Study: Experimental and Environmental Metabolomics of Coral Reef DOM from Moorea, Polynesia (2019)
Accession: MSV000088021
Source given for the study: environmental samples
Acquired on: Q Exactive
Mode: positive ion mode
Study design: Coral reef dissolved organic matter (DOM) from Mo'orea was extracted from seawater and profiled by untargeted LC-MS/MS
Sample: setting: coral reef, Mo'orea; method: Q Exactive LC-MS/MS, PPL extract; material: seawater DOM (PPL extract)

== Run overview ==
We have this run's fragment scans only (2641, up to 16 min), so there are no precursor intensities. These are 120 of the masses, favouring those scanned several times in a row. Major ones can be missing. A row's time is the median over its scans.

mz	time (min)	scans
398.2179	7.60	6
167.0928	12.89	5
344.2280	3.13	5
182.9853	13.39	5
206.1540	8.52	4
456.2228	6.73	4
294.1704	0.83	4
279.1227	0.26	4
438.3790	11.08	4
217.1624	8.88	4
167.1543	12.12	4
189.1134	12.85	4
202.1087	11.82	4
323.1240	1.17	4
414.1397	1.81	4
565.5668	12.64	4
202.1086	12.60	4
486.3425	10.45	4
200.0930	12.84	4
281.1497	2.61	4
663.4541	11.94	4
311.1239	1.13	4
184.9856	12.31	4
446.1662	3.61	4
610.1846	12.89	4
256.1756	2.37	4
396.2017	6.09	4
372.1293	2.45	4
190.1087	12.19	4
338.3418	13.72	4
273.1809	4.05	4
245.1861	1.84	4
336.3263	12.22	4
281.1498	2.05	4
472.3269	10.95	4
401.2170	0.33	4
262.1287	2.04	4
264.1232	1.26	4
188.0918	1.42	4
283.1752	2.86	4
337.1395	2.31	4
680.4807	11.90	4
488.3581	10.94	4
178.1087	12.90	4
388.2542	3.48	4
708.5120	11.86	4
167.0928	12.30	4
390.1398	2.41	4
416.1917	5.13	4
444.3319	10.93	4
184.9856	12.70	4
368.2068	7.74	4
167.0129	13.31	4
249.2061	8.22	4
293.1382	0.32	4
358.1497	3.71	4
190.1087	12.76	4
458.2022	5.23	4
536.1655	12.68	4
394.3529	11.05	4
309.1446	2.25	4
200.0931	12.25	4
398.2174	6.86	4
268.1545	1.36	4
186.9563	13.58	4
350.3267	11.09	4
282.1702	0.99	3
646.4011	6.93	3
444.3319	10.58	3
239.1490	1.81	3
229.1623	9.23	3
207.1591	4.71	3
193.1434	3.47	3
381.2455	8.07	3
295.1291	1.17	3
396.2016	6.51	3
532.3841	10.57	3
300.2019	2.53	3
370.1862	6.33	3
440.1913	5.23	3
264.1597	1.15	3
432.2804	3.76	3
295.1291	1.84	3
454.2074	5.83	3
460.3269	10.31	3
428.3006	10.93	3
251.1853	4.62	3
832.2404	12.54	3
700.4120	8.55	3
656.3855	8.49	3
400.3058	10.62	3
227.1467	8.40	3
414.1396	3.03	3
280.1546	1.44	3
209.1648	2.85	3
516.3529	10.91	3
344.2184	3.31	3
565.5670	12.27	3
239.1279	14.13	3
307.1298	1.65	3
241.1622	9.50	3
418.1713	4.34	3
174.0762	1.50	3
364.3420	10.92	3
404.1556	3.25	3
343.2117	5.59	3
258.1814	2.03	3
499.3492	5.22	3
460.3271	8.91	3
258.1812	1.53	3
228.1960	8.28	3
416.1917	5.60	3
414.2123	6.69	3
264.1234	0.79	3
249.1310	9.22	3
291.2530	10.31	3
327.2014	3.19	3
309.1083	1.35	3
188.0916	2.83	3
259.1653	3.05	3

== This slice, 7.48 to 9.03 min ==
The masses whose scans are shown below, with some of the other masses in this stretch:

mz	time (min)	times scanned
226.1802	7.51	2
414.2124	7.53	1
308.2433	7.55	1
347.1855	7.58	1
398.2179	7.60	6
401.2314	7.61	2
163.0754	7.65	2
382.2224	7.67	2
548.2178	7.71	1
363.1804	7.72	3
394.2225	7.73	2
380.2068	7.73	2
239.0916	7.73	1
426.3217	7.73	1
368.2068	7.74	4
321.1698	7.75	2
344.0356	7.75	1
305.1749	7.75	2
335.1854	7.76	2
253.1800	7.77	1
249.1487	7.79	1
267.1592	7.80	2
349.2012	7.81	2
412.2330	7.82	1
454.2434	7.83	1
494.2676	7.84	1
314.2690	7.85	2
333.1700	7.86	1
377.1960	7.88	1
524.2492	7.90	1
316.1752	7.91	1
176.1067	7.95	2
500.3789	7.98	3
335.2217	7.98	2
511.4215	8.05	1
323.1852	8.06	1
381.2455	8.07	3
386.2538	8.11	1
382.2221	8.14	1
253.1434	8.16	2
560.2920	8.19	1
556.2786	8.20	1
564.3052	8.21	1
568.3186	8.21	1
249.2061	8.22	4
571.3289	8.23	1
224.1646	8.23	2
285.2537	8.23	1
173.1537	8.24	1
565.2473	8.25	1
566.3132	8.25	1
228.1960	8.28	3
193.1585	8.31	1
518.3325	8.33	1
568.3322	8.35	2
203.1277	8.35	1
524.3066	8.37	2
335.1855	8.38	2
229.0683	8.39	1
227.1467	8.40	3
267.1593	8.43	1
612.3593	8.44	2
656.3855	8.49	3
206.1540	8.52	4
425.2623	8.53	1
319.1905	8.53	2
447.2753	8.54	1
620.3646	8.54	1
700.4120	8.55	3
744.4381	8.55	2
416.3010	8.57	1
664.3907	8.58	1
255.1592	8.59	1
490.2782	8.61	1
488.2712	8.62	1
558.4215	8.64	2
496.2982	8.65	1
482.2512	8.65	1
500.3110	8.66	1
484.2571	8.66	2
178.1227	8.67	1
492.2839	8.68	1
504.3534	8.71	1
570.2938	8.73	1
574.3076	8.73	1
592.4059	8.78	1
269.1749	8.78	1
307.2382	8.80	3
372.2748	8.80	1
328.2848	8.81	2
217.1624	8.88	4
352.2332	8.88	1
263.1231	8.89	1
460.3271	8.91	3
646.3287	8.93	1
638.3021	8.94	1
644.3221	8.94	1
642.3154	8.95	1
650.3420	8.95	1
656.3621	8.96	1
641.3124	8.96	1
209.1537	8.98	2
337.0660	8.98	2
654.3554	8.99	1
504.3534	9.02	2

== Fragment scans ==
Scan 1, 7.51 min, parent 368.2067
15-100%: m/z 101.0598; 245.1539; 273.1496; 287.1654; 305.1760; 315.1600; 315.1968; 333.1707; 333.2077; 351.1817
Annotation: C19H30NO6+; most likely C19H26O6 as [M+NH4]+. No structure assigned.
Peak formulas, by exact mass: 333.1707 = C19H25O5+ (H2O + NH3 lost); 315.1600 = C19H23O4+ (2 H2O + NH3 lost); 305.1760 = C18H25O4+ (CH5NO2 lost); 287.1654 = C18H23O3+; 273.1496 = C17H21O3+; 245.1539 = C16H21O2+; 101.0598 = C5H9O2+

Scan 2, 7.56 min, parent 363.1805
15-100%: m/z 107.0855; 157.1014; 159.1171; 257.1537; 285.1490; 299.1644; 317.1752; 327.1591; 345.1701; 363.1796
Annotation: Ion formula C20H27O6+; adduct and structure open.
Peak formulas, by exact mass: 363.1796 = C20H27O6+ precursor; 345.1701 = C20H25O5+ (H2O lost); 327.1591 = C20H23O4+ (2 H2O lost); 317.1752 = C19H25O4+ (CH2O2 lost); 299.1644 = C19H23O3+ (CH2O2 + H2O lost); 285.1490 = C18H21O3+ (C2H6O3 lost); 257.1537 = C17H21O2+; 159.1171 = C12H15+; 157.1014 = C12H13+; 107.0855 = C8H11+

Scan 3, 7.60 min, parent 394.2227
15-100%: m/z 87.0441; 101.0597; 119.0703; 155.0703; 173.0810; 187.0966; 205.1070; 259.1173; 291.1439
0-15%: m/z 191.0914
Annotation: Tentative composition C21H32NO6+.
Peak formulas, by exact mass: 259.1173 = C12H19O6+; 205.1070 = C9H17O5+; 191.0914 = C8H15O5+; 187.0966 = C9H15O4+; 173.0810 = C8H13O4+; 155.0703 = C8H11O3+; 119.0703 = C5H11O3+; 101.0597 = C5H9O2+; 87.0441 = C4H7O2+

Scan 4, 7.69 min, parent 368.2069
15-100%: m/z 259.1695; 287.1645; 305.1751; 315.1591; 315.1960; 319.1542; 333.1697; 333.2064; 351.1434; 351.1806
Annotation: C19H30NO6+; most likely C19H26O6 as [M+NH4]+. No structure assigned.
Peak formulas, by exact mass: 351.1806 = C19H27O6+ (NH3 lost); 333.1697 = C19H25O5+ (H2O + NH3 lost); 319.1542 = C18H23O5+; 315.1591 = C19H23O4+ (2 H2O + NH3 lost); 305.1751 = C18H25O4+ (CH5NO2 lost); 287.1645 = C18H23O3+; 259.1695 = C17H23O2+

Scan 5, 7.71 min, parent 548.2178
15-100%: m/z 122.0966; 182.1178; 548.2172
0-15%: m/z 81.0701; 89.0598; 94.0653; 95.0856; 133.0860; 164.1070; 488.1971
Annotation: Formula candidates: C20H38NO16+ 0.78; C33H30N3O5+ 0.17. Assuming C20H38NO16+: assigned product ions: 488.1971 C18H34NO14+, 182.1178 C10H16NO2+, 164.1070 C10H14NO+, 133.0860 C6H13O3+, 95.0856 C7H11+, 89.0598 C4H9O2+.

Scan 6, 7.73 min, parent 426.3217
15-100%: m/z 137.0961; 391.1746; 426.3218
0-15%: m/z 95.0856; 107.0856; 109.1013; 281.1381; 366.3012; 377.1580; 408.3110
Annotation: Tentative composition C24H44NO5+.
Peak formulas, by exact mass: 426.3218 = C24H44NO5+ precursor; 408.3110 = C24H42NO4+ (H2O lost); 366.3012 = C22H40NO3+ (C2H4O2 lost); 137.0961 = C9H13O+; 109.1013 = C8H13+; 107.0856 = C8H11+; 95.0856 = C7H11+

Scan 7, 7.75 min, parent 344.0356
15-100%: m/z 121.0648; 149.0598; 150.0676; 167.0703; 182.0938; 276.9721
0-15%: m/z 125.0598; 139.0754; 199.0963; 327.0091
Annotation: Formula candidates: C14H15ClNO5S+ 0.38. Mass differences fit NH3 to 327.0091. Fragments with one fitting formula: 125.0598 C7H9O2+, 121.0648 C8H9O+.

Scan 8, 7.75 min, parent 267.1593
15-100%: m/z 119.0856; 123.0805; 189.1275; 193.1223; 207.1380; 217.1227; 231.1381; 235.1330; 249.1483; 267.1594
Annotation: Ion formula C15H23O4+; adduct and structure open.
Peak formulas, by exact mass: 267.1594 = C15H23O4+ precursor; 249.1483 = C15H21O3+ (H2O lost); 235.1330 = C14H19O3+ (CH4O lost); 231.1381 = C15H19O2+ (2 H2O lost); 217.1227 = C14H17O2+; 207.1380 = C13H19O2+ (C2H4O2 lost); 193.1223 = C12H17O2+ (C3H6O2 lost); 189.1275 = C13H17O+ (C2H6O3 lost); 123.0805 = C8H11O+; 119.0856 = C9H11+

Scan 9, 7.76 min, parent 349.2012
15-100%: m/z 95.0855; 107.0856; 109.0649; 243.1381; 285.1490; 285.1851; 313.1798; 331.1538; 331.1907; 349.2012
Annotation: C20H29O5+; most likely C20H28O5 as [M+H]+. No structure assigned.
Peak formulas, by exact mass: 349.2012 = C20H29O5+ precursor; 331.1907 = C20H27O4+ (H2O lost); 313.1798 = C20H25O3+ (2 H2O lost); 285.1851 = C19H25O2+ (CH2O2 + H2O lost); 285.1490 = C18H21O3+; 243.1381 = C16H19O2+; 109.0649 = C7H9O+; 107.0856 = C8H11+; 95.0855 = C7H11+

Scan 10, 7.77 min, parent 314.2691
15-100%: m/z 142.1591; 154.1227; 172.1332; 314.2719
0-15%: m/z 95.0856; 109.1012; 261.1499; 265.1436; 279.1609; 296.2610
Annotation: C18H36NO3+; most likely C18H35NO3 as [M+H]+. No structure assigned.
Peak formulas, by exact mass: 314.2719 = C18H36NO3+ precursor; 172.1332 = C9H18NO2+; 154.1227 = C9H16NO+; 142.1591 = C9H20N+; 109.1012 = C8H13+; 95.0856 = C7H11+

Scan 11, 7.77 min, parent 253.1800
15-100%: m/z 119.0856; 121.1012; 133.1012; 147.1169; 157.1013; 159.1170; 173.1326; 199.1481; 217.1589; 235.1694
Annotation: C15H25O3+; most likely C15H24O3 as [M+H]+. No structure assigned.
Peak formulas, by exact mass: 235.1694 = C15H23O2+ (H2O lost); 217.1589 = C15H21O+ (2 H2O lost); 199.1481 = C15H19+ (3 H2O lost); 173.1326 = C13H17+; 159.1170 = C12H15+; 157.1013 = C12H13+; 147.1169 = C11H15+; 133.1012 = C10H13+; 121.1012 = C9H13+; 119.0856 = C9H11+

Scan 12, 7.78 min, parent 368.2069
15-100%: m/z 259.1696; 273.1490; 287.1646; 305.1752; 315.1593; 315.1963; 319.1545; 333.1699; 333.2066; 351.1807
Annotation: C19H30NO6+; most likely C19H26O6 as [M+NH4]+. No structure assigned.
Peak formulas, by exact mass: 351.1807 = C19H27O6+ (NH3 lost); 333.1699 = C19H25O5+ (H2O + NH3 lost); 319.1545 = C18H23O5+; 315.1593 = C19H23O4+ (2 H2O + NH3 lost); 305.1752 = C18H25O4+ (CH5NO2 lost); 287.1646 = C18H23O3+; 273.1490 = C17H21O3+; 259.1696 = C17H23O2+

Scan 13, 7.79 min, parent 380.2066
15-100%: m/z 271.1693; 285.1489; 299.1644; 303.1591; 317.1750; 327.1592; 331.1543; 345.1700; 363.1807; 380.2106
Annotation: C20H30NO6+; most likely C20H26O6 as [M+NH4]+. No structure assigned.
Peak formulas, by exact mass: 380.2106 = C20H30NO6+ precursor; 363.1807 = C20H27O6+ (NH3 lost); 345.1700 = C20H25O5+ (H2O + NH3 lost); 331.1543 = C19H23O5+; 327.1592 = C20H23O4+ (2 H2O + NH3 lost); 317.1750 = C19H25O4+ (CH5NO2 lost); 303.1591 = C18H23O4+ (C2H7NO2 lost); 299.1644 = C19H23O3+; 285.1489 = C18H21O3+; 271.1693 = C18H23O2+

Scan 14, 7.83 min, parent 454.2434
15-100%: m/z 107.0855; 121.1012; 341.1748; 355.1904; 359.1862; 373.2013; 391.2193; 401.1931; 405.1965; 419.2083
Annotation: Ion formula C23H36NO8+; adduct and structure open.
Peak formulas, by exact mass: 373.2013 = C22H29O5+; 359.1862 = C21H27O5+; 355.1904 = C22H27O4+; 341.1748 = C21H25O4+; 121.1012 = C9H13+; 107.0855 = C8H11+

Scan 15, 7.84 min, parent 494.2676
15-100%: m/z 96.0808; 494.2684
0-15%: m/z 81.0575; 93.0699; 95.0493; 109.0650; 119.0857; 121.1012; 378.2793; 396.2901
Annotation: Formula candidates: C26H41NO6P+ 0.58. The first would be C26H40NO6P as [M+H]+. Assuming C26H41NO6P+: assigned ions: 396.2901 C26H38NO2+, 96.0808 C6H10N+, 95.0493 C6H7O+. Mass differences fit H3PO4 to 396.2901.

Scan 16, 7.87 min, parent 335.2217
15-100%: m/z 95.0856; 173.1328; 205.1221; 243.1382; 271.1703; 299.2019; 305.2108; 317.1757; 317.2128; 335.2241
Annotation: Mass differences fit CH2O to 305.2108. Fragments with one fitting formula: 173.1328 C13H17+, 95.0856 C7H11+.

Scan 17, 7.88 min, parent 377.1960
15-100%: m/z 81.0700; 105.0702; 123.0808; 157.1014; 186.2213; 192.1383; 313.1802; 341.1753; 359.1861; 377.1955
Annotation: C21H29O6+; most likely C21H28O6 as [M+H]+. No structure assigned.
Peak formulas, by exact mass: 377.1955 = C21H29O6+ precursor; 359.1861 = C21H27O5+ (H2O lost); 341.1753 = C21H25O4+ (2 H2O lost); 313.1802 = C20H25O3+ (CH2O2 + H2O lost); 157.1014 = C12H13+; 123.0808 = C8H11O+; 105.0702 = C8H9+; 81.0700 = C6H9+

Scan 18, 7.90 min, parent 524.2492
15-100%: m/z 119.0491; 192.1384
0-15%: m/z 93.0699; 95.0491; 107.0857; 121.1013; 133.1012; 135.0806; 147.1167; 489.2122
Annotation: Tentative composition C26H38NO10+. A better scan would help confirm this.
Peak formulas, by exact mass: 489.2122 = C26H33O9+ (H2O + NH3 lost); 192.1384 = C12H18NO+; 147.1167 = C11H15+; 135.0806 = C9H11O+; 133.1012 = C10H13+; 121.1013 = C9H13+; 119.0491 = C8H7O+; 107.0857 = C8H11+; 95.0491 = C6H7O+; 93.0699 = C7H9+

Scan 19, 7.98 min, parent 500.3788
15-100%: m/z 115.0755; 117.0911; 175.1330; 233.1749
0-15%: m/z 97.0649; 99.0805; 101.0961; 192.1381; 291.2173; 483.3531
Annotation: Likely PPG (8), CC(O)COC(C)COC(C)COC(C)COC(C)COC(C)COC(C)COC(C)CO (C24H50O9, [M+NH4]+). Class: Organooxygen compounds.
Candidates for C24H50O9 [M+NH4]+, with the chance of each: 0.77 PPG (8), CC(O)COC(C)COC(C)COC(C)COC(C)COC(C)COC(C)COC(C)CO; 0.05 OCCCOCCCOCCCOCCCOCCCOCCCOCCCOCCCO; 0.04 CC(O)COC(C)COC(C)COC(C)COCC(C)OCC(C)OCC(C)OCC(C)O; 0.14 other
Peak formulas, by exact mass: 483.3531 = C24H51O9+ (NH3 lost); 233.1749 = C12H25O4+; 192.1381 = C12H18NO+; 175.1330 = C9H19O3+; 117.0911 = C6H13O2+; 115.0755 = C6H11O2+; 101.0961 = C6H13O+; 99.0805 = C6H11O+

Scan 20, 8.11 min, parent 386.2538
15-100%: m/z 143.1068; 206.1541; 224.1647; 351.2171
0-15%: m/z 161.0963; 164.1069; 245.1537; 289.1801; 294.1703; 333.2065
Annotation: Tentative composition C20H36NO6+.
Peak formulas, by exact mass: 351.2171 = C20H31O5+ (H2O + NH3 lost); 333.2065 = C20H29O4+ (2 H2O + NH3 lost); 289.1801 = C18H25O3+; 224.1647 = C13H22NO2+; 206.1541 = C13H20NO+; 164.1069 = C10H14NO+; 161.0963 = C11H13O+; 143.1068 = C8H15O2+

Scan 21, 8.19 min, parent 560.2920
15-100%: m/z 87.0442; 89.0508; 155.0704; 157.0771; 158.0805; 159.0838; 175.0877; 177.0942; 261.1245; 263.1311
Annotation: Fragments with one fitting formula: 155.0704 C8H11O3+, 87.0442 C4H7O2+.

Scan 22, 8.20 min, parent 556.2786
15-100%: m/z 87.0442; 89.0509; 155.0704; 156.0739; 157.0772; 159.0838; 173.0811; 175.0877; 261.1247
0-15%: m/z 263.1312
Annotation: Fragments with one fitting formula: 173.0811 C8H13O4+, 155.0704 C8H11O3+, 87.0442 C4H7O2+.

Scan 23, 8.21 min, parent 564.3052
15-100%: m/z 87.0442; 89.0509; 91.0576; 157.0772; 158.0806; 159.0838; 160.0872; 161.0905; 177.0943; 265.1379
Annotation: Fragments with one fitting formula: 87.0442 C4H7O2+.

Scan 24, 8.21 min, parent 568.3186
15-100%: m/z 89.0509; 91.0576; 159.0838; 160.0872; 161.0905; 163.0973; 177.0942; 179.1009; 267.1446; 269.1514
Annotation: Unassigned.

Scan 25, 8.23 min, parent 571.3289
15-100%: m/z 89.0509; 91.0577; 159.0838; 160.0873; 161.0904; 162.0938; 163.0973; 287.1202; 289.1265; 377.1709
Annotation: Fragments with one fitting formula: 160.0873 C9H10N3+.

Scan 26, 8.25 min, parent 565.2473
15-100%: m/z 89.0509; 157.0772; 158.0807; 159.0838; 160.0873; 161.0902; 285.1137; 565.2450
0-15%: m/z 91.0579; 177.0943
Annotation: Fragments with one fitting formula: 160.0873 C9H10N3+.

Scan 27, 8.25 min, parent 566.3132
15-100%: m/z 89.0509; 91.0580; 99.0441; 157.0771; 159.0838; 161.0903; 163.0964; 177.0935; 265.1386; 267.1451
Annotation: Fragments with one fitting formula: 99.0441 C5H7O2+.

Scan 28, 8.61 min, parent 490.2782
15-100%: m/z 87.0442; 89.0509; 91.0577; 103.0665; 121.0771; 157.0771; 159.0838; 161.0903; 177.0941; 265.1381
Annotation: Tentative composition C25H41NNaO7+. This ion alone may not settle the call. Much of the strong signal is not assigned to this ion.

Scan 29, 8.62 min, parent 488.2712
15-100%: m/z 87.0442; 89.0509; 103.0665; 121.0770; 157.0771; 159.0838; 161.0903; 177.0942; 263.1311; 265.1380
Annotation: Fragments with one fitting formula: 87.0442 C4H7O2+.

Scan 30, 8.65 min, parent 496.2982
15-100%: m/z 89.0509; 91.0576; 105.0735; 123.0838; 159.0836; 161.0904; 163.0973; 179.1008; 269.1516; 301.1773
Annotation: No confident match or formula.

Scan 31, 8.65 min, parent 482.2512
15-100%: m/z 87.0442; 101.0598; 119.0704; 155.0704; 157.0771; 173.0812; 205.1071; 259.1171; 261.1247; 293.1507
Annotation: Fragments with one fitting formula: 173.0812 C8H13O4+, 155.0704 C8H11O3+, 119.0704 C5H11O3+, 101.0598 C5H9O2+, 87.0442 C4H7O2+.

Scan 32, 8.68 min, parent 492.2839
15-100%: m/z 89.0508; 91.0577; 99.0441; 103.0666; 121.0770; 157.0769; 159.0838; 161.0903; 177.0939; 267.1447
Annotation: Fragments with one fitting formula: 99.0441 C5H7O2+.

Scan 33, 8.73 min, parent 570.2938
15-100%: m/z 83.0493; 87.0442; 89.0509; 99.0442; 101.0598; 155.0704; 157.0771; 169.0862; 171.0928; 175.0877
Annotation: Fragments with one fitting formula: 169.0862 C9H13O3+, 155.0704 C8H11O3+, 101.0598 C5H9O2+, 99.0442 C5H7O2+, 87.0442 C4H7O2+, 83.0493 C5H7O+.

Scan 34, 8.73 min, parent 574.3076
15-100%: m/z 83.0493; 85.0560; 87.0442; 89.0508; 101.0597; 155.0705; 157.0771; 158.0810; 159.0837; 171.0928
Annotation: Fragments with one fitting formula: 155.0705 C8H11O3+, 101.0597 C5H9O2+, 87.0442 C4H7O2+, 83.0493 C5H7O+.

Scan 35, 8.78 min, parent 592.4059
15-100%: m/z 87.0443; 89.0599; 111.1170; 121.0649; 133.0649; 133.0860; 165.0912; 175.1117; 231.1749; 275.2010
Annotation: Tentatively CCCCCCc1ccc(OCCOCCOCCOCCOCCOCCOCCOCCOCCO)cc1 or a related isomer (C30H54O10, [M+NH4]+).
Peak formulas, by exact mass: 275.2010 = C18H27O2+; 231.1749 = C16H23O+; 175.1117 = C12H15O+; 165.0912 = C10H13O2+; 133.0860 = C6H13O3+; 133.0649 = C9H9O+; 121.0649 = C8H9O+; 111.1170 = C8H15+; 89.0599 = C4H9O2+; 87.0443 = C4H7O2+

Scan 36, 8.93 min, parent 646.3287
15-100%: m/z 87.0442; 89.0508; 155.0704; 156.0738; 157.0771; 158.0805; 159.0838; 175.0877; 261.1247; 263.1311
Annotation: Fragments with one fitting formula: 155.0704 C8H11O3+, 87.0442 C4H7O2+.

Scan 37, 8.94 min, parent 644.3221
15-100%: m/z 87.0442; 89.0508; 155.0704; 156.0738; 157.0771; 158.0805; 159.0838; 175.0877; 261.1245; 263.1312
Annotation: Fragments with one fitting formula: 155.0704 C8H11O3+, 87.0442 C4H7O2+.

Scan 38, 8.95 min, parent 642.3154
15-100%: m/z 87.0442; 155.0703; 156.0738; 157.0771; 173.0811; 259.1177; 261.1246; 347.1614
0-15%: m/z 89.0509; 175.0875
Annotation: Fragments with one fitting formula: 173.0811 C8H13O4+, 155.0703 C8H11O3+, 87.0442 C4H7O2+.

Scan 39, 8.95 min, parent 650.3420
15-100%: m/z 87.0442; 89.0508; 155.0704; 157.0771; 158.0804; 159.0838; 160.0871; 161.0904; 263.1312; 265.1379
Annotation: Fragments with one fitting formula: 155.0704 C8H11O3+, 87.0442 C4H7O2+.

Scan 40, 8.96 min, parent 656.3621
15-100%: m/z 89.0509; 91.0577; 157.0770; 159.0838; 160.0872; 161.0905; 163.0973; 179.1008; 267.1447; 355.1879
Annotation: Not annotated.

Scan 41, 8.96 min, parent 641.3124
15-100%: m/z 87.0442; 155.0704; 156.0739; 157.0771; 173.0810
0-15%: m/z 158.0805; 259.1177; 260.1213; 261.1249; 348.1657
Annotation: Tentative composition C30H50NaO13+. This ion alone may not settle the call.
Peak formulas, by exact mass: 259.1177 = C12H19O6+; 173.0810 = C8H13O4+; 155.0704 = C8H11O3+; 87.0442 = C4H7O2+

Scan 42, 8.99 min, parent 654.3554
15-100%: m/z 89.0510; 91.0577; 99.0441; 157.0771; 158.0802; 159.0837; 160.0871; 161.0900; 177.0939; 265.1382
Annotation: Fragments with one fitting formula: 99.0441 C5H7O2+.

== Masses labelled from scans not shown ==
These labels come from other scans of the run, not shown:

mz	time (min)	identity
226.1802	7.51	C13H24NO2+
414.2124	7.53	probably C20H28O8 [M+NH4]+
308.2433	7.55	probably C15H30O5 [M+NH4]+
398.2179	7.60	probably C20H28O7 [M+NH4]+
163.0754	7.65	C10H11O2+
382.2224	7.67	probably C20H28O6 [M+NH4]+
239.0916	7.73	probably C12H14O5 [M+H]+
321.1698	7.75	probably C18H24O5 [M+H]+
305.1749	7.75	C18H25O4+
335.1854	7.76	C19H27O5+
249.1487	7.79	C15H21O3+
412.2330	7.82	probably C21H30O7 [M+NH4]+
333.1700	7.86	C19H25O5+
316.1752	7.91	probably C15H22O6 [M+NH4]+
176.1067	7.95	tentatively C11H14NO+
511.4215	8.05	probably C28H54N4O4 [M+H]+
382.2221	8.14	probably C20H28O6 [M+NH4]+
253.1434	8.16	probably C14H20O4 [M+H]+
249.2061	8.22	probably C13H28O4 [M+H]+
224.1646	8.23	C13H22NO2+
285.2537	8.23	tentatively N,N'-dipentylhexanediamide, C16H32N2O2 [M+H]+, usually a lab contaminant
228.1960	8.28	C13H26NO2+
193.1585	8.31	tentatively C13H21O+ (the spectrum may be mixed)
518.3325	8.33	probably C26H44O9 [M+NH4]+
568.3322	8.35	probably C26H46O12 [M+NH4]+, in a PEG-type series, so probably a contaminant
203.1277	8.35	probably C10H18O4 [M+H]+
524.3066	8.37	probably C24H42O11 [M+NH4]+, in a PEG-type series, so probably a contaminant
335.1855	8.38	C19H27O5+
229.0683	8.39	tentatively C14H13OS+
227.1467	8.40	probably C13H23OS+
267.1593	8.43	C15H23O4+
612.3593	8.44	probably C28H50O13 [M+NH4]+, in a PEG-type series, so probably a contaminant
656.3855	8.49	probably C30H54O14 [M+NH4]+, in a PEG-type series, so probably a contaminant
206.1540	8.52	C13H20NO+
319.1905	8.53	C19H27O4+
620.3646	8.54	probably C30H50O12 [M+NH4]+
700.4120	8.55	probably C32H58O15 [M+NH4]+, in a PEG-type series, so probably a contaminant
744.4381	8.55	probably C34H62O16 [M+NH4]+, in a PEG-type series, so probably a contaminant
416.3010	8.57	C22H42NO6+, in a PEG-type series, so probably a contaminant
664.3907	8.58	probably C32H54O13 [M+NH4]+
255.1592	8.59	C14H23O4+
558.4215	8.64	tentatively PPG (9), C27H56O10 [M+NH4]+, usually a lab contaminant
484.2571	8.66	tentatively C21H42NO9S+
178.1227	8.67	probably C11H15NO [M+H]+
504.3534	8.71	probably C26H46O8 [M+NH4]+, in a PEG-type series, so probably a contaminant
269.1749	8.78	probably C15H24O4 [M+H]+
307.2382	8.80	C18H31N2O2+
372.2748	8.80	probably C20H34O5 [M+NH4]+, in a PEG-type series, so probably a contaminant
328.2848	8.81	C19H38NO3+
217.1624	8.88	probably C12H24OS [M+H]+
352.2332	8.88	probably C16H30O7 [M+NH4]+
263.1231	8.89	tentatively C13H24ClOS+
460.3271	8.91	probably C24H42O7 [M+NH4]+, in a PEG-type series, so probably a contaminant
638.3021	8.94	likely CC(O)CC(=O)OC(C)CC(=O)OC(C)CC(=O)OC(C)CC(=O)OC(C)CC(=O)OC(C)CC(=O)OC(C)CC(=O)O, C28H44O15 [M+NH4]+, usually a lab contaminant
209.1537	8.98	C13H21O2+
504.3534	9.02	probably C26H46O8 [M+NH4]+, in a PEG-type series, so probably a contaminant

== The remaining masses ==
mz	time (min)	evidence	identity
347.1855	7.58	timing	probably [M+H-H2O]+ of the molecule that gives 382.2224 (C20H28O6)
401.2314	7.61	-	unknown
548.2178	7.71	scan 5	unknown
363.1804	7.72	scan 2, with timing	probably [M+H]+ of the molecule that gives 380.2068 (C20H26O6)
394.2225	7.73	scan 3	tentatively C21H32NO6+
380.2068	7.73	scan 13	probably C20H26O6 [M+NH4]+
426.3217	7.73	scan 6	tentatively C24H44NO5+
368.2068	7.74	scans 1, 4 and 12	probably C19H26O6 [M+NH4]+
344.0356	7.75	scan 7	unknown
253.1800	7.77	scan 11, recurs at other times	probably C15H24O3 [M+H]+ (perhaps background, or a peak's tail)
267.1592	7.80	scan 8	C15H23O4+
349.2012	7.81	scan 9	probably C20H28O5 [M+H]+
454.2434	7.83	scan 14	C23H36NO8+
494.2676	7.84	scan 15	unknown
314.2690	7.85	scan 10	probably C18H35NO3 [M+H]+
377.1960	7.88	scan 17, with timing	probably [M+H-H2O]+ of the molecule that gives 412.2330 (C21H30O7)
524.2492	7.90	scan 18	tentatively C26H38NO10+
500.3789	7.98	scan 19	likely PPG (8), C24H50O9 [M+NH4]+, usually a lab contaminant
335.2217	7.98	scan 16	unknown
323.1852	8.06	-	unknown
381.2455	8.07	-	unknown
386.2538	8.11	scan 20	tentatively C20H36NO6+
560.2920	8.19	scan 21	unknown
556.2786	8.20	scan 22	unknown
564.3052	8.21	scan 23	unknown
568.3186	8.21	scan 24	unknown
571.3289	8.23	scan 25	unknown
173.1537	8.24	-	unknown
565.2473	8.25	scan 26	unknown
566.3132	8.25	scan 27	unknown
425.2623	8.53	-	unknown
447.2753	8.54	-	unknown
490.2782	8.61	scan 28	tentatively C25H41NNaO7+ (the spectrum may be mixed)
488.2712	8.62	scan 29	unknown
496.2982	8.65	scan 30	unknown
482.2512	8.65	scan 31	unknown
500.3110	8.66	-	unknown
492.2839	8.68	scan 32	unknown
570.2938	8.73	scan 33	unknown
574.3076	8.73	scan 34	unknown
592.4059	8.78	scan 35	tentatively CCCCCCc1ccc(OCCOCCOCCOCCOCCOCCOCCOCCOCCO)cc1 or an isomer, C30H54O10 [M+NH4]+, usually a lab contaminant
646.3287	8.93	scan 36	unknown
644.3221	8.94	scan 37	unknown
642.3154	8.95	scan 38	unknown
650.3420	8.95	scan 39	unknown
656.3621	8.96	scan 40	unknown
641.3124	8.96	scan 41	tentatively C30H50NaO13+
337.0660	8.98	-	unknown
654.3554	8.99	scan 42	unknown

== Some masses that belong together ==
- At 7.67 min, 2 masses probably come from one molecule, C20H28O6: 382.2224 [M+NH4]+ and 347.1855 [M+H-H2O]+.
- At 7.73 min, 2 masses probably come from one molecule, C20H26O6: 380.2068 [M+NH4]+ and 363.1804 [M+H]+.
- At 7.82 min, 2 masses probably come from one molecule, C21H30O7: 412.2330 [M+NH4]+ and 377.1960 [M+H-H2O]+.